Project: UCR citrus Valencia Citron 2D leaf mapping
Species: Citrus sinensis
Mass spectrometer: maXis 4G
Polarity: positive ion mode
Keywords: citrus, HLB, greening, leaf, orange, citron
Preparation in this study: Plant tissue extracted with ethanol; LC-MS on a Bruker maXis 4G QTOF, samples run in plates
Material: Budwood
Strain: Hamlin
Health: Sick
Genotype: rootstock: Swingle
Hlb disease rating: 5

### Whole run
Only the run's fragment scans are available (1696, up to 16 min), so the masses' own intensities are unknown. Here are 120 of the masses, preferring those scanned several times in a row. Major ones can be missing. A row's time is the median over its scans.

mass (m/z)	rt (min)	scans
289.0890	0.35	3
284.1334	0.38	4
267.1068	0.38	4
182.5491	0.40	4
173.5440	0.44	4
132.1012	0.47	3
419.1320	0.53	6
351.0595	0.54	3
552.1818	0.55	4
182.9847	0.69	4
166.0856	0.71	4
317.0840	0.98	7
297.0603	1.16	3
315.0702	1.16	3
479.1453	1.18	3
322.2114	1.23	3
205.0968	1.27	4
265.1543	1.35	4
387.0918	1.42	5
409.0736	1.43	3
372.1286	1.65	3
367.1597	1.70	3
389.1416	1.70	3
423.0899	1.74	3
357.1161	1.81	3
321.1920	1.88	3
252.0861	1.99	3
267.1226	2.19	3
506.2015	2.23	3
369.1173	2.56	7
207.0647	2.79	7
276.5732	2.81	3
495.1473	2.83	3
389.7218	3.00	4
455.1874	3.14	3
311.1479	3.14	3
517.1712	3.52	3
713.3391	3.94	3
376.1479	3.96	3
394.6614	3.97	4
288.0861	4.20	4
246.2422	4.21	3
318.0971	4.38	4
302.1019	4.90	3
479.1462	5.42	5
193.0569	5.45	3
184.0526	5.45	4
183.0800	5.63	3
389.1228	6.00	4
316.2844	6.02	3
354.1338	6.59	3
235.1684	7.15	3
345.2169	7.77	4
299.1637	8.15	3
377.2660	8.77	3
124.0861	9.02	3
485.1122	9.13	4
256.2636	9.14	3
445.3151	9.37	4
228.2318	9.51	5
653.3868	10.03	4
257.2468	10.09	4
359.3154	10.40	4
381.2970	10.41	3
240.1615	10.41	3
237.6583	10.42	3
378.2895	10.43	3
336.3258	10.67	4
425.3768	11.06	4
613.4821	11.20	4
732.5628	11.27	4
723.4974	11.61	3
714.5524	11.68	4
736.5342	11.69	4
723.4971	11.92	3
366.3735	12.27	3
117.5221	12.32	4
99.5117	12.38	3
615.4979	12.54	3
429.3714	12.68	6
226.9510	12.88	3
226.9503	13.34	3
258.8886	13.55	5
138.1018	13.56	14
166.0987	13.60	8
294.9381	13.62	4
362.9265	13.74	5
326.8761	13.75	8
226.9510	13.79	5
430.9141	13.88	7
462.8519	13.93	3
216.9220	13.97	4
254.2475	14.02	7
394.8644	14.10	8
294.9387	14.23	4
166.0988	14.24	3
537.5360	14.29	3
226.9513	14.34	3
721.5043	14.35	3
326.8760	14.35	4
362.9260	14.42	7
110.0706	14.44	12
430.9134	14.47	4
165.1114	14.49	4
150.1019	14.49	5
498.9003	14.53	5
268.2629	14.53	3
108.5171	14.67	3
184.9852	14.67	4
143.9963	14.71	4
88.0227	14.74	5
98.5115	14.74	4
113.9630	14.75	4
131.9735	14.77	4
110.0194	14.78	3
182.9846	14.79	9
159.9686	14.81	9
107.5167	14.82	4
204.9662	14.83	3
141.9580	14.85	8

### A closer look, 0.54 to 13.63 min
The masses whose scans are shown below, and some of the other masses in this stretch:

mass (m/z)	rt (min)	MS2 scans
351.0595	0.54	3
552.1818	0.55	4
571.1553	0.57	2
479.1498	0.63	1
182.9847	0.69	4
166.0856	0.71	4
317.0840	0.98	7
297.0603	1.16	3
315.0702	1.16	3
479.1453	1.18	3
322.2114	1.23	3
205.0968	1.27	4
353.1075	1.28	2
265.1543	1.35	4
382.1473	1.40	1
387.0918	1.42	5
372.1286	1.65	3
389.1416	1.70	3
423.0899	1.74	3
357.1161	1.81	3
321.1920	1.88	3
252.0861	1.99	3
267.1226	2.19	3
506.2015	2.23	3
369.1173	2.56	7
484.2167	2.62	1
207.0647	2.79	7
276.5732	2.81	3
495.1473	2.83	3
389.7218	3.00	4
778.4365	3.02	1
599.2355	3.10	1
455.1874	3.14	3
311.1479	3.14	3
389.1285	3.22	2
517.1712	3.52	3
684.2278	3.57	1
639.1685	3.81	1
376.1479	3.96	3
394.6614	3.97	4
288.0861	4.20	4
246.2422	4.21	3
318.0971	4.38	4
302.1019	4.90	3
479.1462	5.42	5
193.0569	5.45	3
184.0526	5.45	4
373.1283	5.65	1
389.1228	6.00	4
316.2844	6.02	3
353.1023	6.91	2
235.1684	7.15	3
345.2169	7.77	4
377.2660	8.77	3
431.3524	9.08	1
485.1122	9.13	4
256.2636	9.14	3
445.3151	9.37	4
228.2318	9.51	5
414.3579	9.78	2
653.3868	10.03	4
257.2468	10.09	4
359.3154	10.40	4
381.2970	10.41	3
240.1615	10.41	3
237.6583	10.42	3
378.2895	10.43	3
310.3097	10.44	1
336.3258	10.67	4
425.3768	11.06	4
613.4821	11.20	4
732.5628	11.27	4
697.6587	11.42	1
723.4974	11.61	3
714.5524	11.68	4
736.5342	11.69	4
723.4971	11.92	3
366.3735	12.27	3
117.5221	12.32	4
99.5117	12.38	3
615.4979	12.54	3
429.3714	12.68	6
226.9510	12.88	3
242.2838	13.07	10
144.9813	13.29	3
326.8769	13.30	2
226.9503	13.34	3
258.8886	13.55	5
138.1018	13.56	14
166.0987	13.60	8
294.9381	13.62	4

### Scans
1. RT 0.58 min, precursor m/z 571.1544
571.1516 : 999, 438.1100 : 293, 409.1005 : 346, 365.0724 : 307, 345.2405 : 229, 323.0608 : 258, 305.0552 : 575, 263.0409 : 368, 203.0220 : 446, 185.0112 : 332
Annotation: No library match. Tentative formulas, best first: C25H33Cl2N4O5S+ 0.11. Mass differences fit C6H10O5 to 409.1005.

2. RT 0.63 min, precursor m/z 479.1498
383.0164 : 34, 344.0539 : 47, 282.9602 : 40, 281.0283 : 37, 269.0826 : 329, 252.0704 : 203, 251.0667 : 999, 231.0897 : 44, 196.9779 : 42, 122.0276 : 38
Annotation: Composition C28H24NaO6+; not identified further. A better scan would help confirm this.
Peaks: m/z 251.0667 C14H12NaO3+; m/z 269.0826 C16H13O4+

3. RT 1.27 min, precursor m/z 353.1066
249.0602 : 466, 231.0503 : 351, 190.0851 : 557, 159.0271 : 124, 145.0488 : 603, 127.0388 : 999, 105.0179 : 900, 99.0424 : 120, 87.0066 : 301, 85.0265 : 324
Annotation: Tentative composition C13H21O11+. This ion alone may not settle the call.
Peaks: m/z 87.0066 C3H3O3+; m/z 105.0179 C3H5O4+; m/z 127.0388 C6H7O3+; m/z 145.0488 C6H9O4+; m/z 231.0503 C9H11O7+; m/z 249.0602 C9H13O8+

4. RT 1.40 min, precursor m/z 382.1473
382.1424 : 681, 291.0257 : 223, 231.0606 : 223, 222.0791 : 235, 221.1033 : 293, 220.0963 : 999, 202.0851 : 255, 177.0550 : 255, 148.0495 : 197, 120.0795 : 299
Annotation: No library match. No formula scored well. Mass differences fit C6H10O5 to 220.0963, C6H12O6 to 202.0851.

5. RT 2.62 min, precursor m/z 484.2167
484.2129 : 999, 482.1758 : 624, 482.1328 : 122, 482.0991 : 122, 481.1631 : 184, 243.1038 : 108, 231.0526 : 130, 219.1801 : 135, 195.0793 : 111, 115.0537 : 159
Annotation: C22H31N5NaO6+; most likely C22H31N5O6 as [M+Na]+. No structure assigned. Class: Carboxylic acids and derivatives. This ion alone may not settle the call.
Peaks: m/z 115.0537 C9H7+; m/z 219.1801 C9H23N4O2+; m/z 484.2129 precursor

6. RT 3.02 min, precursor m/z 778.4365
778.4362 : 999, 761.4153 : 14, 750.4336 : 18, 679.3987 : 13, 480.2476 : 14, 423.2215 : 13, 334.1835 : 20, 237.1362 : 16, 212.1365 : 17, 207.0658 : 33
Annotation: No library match. No formula scored well.

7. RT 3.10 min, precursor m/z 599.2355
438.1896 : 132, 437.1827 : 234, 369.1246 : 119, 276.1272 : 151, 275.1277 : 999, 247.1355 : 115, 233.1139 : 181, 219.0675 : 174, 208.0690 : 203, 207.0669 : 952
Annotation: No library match. No formula scored well. Mass differences fit C6H10O5 to 437.1827, C12H20O10 to 275.1277.

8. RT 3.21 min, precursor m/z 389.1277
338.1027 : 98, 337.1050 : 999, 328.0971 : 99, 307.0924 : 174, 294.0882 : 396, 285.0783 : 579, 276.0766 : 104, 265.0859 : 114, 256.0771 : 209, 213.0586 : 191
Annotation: Tentative composition C18H21N4O4S+.
Peaks: m/z 213.0586 C10H13O3S+; m/z 276.0766 C16H10N3O2+
Ranked candidates for C18H20N4O4S [M+H]+: Cc1ccc(-c2nnc(CCC(=O)NCC(CO)Oc3cccnc3)o2)s1 (in silico), p=0.10; Cc1ccc(-c2nnc(C(O)CC(=O)NCC(C)Oc3cccnc3)o2)s1 (in silico), p=0.04; none of these, p=0.86

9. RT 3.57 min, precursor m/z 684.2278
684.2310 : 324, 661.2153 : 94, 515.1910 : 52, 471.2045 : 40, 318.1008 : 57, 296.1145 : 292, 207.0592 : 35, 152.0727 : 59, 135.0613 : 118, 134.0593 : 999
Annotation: Tentative composition C32H39NNaO14+. This ion alone may not settle the call.
Peaks: m/z 134.0593 C8H8NO+; m/z 296.1145 C14H18NO6+; m/z 684.2310 precursor

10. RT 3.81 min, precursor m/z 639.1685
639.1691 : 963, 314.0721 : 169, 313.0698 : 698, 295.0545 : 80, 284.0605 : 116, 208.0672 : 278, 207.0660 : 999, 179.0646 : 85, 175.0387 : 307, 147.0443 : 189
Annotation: Tentatively COc1cc(C=CC(=O)OC2C(c3c(O)cc4oc(-c5ccc(O)cc5)cc(=O)c4c3O)OC(CO)C(O)C2O)cc(OC)c1O or a related isomer (C32H30O14, [M+H]+). Class: Flavonoids.
Peaks: m/z 147.0443 C9H7O2+; m/z 175.0387 C10H7O3+; m/z 207.0660 C11H11O4+; m/z 313.0698 C17H13O6+; m/z 639.1691 precursor
Ranked candidates for C32H30O14 [M+H]+: COc1cc(C=CC(=O)OC2C(c3c(O)cc4oc(-c5ccc(O)cc5)cc(=O)c4c3O)OC(CO)C(O)C2O)cc(OC)c1O, p=0.17; COc1cc(C=CC(=O)OC2C(c3c(O)cc(O)c4c(=O)cc(-c5ccc(O)cc5)oc34)OC(CO)C(O)C2O)cc(OC)c1O (in silico), p=0.04; COc1cc(C=CC(=O)OCC2OC(c3c(O)cc(O)c4c(=O)cc(-c5ccc(O)cc5)oc34)C(O)C(O)C2O)cc(OC)c1O (in silico), p=0.03; none of these, p=0.76

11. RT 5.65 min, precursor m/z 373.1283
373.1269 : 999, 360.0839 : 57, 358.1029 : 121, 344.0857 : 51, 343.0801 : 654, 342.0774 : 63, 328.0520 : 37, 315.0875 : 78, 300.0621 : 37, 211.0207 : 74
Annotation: C20H21O7+; most likely C20H20O7 as [M+H]+. No structure assigned. Class: Flavonoids.
Peaks: m/z 315.0875 C17H15O6+ (loss of C3H6O); m/z 343.0801 C18H15O7+ (loss of C2H6); m/z 373.1269 precursor
Ranked candidates for C20H20O7 [M+H]+: Tangeritin, COc1ccc(-c2cc(=O)c3c(OC)c(OC)c(OC)c(OC)c3o2)cc1, p=0.09; 3,4',5,6,8-Pentamethoxyflavone, COc1ccc(-c2oc3c(OC)cc(OC)c(OC)c3c(=O)c2OC)cc1, p=0.03; none of these, p=0.88

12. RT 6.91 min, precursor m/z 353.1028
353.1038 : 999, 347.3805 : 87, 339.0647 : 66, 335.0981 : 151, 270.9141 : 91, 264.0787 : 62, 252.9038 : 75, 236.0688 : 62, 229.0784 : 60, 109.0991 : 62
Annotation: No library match. No formula scored well.

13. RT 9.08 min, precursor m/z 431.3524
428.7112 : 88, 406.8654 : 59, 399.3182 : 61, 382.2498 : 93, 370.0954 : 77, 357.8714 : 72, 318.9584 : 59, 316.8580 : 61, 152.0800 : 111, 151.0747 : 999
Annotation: Tentative composition C28H47O3+.
Peaks: m/z 151.0747 C9H11O2+

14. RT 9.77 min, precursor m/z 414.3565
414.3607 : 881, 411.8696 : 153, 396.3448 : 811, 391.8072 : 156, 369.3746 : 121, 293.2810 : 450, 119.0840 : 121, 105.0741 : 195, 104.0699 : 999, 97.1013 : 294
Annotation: Composition C24H48NO4+; not identified further.
Peaks: m/z 97.1013 C7H13+; m/z 104.0699 C4H10NO2+; m/z 119.0840 C9H11+; m/z 293.2810 C20H37O+; m/z 396.3448 C24H46NO3+ (loss of H2O); m/z 414.3607 precursor

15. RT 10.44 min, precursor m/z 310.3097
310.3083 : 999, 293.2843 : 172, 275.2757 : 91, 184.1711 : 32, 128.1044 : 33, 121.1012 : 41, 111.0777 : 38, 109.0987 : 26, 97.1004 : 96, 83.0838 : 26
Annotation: Composition C20H40NO+; not identified further.
Peaks: m/z 97.1004 C7H13+; m/z 121.1012 C9H13+; m/z 184.1711 C11H22NO+; m/z 293.2843 C20H37O+ (loss of NH3); m/z 310.3083 precursor

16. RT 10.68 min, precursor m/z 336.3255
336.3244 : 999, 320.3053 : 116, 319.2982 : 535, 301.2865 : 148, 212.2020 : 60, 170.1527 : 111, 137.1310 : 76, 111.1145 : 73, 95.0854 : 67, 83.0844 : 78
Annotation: Tentative composition C22H42NO+.
Peaks: m/z 83.0844 C6H11+; m/z 95.0854 C7H11+; m/z 137.1310 C10H17+; m/z 170.1527 C10H20NO+; m/z 212.2020 C13H26NO+; m/z 301.2865 C22H37+ (loss of H2O + NH3); m/z 319.2982 C22H39O+ (loss of NH3); m/z 336.3244 precursor

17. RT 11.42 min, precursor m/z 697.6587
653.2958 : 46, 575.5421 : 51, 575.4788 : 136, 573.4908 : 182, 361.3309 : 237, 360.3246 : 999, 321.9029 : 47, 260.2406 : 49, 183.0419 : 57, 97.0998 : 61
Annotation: Tentative composition C44H86N2NaO2+. This ion alone may not settle the call.
Peaks: m/z 97.0998 C7H13+

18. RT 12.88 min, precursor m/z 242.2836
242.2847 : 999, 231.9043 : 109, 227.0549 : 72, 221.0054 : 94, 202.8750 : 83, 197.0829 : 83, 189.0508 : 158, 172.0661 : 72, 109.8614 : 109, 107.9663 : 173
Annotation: Tentative composition C16H36N+.

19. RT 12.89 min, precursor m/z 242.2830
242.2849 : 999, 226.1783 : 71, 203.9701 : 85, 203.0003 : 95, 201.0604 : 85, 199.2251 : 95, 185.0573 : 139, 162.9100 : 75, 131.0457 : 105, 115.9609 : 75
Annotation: Tentative composition C16H36N+. A better scan would help confirm this.

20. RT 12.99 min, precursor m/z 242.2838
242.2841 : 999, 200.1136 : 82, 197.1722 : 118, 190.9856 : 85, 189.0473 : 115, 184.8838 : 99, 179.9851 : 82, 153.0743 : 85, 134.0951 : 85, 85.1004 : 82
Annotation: Tentative composition C16H36N+.

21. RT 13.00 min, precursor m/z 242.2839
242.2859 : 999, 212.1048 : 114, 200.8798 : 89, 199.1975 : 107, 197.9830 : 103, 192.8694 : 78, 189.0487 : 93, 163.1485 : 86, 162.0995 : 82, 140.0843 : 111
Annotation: Tentative composition C16H36N+. A better scan would help confirm this.

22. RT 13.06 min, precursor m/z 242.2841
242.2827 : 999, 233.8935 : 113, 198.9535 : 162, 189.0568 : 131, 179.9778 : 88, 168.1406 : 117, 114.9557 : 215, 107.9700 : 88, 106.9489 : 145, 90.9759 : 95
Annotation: Tentative composition C16H36N+.

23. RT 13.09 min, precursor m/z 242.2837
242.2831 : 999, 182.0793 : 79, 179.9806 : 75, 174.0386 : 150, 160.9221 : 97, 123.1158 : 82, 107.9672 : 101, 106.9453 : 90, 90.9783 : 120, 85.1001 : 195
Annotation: Tentative composition C16H36N+.

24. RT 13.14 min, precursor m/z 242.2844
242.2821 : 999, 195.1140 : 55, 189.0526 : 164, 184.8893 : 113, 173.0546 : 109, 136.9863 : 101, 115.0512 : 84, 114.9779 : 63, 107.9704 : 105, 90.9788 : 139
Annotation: Tentative composition C16H36N+.

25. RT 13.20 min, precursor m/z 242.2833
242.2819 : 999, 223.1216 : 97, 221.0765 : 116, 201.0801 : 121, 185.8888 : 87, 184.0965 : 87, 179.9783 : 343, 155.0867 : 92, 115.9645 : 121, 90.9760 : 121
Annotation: Composition C16H36N+; not identified further. A better scan would help confirm this.

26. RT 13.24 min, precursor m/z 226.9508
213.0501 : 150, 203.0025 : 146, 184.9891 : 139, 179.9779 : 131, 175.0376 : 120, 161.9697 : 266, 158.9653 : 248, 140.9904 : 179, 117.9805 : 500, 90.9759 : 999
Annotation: Reads as salt cluster ion.

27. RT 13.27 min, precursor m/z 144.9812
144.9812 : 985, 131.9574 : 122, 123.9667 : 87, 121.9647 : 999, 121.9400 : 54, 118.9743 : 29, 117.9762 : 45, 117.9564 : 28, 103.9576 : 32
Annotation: Reads as inorganic or metal-containing ion.

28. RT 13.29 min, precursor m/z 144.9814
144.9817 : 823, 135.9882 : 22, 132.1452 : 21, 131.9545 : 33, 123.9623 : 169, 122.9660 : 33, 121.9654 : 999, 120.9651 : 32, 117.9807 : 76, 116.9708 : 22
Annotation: Reads as inorganic or metal-containing ion.

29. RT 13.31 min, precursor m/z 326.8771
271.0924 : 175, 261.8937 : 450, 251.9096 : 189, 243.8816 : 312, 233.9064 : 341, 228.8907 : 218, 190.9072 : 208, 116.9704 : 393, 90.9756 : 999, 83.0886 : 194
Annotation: Reads as inorganic or metal-containing ion. A better scan would help confirm this.

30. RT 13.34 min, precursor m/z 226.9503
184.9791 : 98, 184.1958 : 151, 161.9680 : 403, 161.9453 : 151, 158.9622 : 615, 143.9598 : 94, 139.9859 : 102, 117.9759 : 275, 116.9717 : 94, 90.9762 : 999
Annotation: Reads as salt cluster ion.

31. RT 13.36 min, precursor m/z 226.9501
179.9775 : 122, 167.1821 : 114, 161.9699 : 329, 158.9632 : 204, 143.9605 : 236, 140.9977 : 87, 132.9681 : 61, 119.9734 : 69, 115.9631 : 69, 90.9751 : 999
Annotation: Reads as salt cluster ion.

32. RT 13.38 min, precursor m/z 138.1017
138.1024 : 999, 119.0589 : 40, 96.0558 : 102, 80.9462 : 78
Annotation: Tentative composition C7H12N3+. A better scan would help confirm this.

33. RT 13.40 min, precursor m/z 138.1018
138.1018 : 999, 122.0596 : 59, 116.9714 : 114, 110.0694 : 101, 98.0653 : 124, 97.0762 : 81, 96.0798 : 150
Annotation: Composition C7H12N3+; not identified further. A better scan would help confirm this.

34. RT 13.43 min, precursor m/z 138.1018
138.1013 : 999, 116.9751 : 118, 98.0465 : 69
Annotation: Composition C7H12N3+; not identified further. A better scan would help confirm this.

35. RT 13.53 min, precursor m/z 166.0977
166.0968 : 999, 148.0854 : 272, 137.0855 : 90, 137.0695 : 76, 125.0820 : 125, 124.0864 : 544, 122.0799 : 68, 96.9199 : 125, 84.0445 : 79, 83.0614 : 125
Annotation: C8H12N3O+; most likely C8H11N3O as [M+H]+. No structure assigned. A better scan would help confirm this.
Peaks: m/z 83.0614 C4H7N2+ (loss of C4H5NO); m/z 84.0445 C4H6NO+ (loss of C4H6N2); m/z 124.0864 C6H10N3+ (loss of C2H2O); m/z 137.0695 C7H9N2O+ (loss of CH3N); m/z 148.0854 C8H10N3+ (loss of H2O); m/z 166.0968 precursor
Ranked candidates for C8H11N3O [M+H]+: N-(2,5-dimethylpyrimidin-4-yl)acetamide, CC(=O)Nc1nc(C)ncc1C (in silico), p=0.07; CC(=O)Nc1cnc(C)nc1C (in silico), p=0.03; CC(=O)Nc1nc(C)cnc1C (in silico), p=0.03; none of these, p=0.87

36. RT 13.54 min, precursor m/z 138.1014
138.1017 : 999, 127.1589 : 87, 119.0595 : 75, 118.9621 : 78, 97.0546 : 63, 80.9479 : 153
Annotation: Tentative composition C7H12N3+. A better scan would help confirm this.

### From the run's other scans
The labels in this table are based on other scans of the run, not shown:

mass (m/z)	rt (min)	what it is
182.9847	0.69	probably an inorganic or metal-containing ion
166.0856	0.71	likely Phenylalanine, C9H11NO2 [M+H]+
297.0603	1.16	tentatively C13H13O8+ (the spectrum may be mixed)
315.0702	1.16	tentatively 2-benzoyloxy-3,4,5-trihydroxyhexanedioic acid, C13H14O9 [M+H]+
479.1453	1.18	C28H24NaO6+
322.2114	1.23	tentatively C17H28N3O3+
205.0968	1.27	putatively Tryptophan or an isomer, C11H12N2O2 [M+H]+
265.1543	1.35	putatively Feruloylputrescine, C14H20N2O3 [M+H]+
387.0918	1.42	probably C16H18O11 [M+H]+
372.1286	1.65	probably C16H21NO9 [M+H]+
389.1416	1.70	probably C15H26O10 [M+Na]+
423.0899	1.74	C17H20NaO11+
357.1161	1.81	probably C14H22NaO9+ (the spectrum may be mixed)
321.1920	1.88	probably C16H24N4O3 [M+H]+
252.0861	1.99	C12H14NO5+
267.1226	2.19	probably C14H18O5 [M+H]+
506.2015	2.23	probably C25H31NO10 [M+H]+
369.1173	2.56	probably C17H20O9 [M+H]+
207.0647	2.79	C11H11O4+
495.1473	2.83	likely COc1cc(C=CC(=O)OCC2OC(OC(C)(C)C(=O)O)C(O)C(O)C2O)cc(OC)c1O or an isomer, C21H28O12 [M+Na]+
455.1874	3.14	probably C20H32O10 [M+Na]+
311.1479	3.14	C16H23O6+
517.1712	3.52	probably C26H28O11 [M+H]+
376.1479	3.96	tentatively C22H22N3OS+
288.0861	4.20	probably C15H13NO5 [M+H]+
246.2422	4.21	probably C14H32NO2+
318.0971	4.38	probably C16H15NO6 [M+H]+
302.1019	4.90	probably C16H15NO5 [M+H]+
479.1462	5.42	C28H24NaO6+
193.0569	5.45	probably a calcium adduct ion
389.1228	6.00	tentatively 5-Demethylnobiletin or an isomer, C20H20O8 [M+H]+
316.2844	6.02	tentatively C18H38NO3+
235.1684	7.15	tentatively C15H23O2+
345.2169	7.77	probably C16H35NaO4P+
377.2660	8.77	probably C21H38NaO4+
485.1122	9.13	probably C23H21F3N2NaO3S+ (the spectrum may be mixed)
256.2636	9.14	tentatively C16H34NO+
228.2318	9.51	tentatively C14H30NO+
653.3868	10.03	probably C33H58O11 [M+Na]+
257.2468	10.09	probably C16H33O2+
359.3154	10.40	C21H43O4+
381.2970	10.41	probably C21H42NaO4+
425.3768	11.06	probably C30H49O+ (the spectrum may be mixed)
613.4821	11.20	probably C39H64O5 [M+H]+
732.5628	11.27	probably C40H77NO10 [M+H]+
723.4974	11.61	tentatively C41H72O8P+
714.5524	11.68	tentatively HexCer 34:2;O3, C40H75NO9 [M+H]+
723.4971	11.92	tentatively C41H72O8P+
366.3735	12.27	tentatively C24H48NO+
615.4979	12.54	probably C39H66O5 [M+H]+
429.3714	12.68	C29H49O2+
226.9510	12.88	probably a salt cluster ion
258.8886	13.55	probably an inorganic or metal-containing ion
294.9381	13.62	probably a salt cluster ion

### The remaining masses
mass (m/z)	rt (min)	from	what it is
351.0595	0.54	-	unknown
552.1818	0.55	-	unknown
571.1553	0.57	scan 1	unknown
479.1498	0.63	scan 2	probably C28H24NaO6+
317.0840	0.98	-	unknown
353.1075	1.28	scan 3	tentatively C13H21O11+
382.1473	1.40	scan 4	unknown
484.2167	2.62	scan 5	probably C22H31N5O6 [M+Na]+
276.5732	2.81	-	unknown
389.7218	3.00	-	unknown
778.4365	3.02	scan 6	unknown
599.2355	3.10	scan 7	unknown
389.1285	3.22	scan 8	tentatively C18H21N4O4S+
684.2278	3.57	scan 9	tentatively C32H39NNaO14+
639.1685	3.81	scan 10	tentatively COc1cc(C=CC(=O)OC2C(c3c(O)cc4oc(-c5ccc(O)cc5)cc(=O)c4c3O)OC(CO)C(O)C2O)cc(OC)c1O or an isomer, C32H30O14 [M+H]+
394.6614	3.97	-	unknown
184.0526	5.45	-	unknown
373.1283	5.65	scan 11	probably C20H20O7 [M+H]+
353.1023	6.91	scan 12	unknown
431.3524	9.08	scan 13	tentatively C28H47O3+
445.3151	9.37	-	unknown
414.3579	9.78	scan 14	C24H48NO4+
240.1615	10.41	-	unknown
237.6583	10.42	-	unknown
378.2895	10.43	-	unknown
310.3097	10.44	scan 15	C20H40NO+
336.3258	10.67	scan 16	tentatively C22H42NO+
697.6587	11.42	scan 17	tentatively C44H86N2NaO2+
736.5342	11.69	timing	probably [M+Na]+ of the molecule that gives 714.5524 (tentatively HexCer 34:2;O3)
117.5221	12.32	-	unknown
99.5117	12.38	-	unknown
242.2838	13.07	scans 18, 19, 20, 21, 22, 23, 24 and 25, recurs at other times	tentatively C16H36N+ (perhaps background, or a peak's tail)
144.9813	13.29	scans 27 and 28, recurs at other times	probably an inorganic or metal-containing ion (perhaps background, or a peak's tail)
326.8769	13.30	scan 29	probably an inorganic or metal-containing ion
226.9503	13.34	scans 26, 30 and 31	probably a salt cluster ion
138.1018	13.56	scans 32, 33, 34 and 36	tentatively C7H12N3+
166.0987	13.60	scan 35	probably C8H11N3O [M+H]+

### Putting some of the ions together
- At 11.68 min, 2 masses probably come from one molecule, tentatively HexCer 34:2;O3 (C40H75NO9): 714.5524 [M+H]+ and 736.5342 [M+Na]+.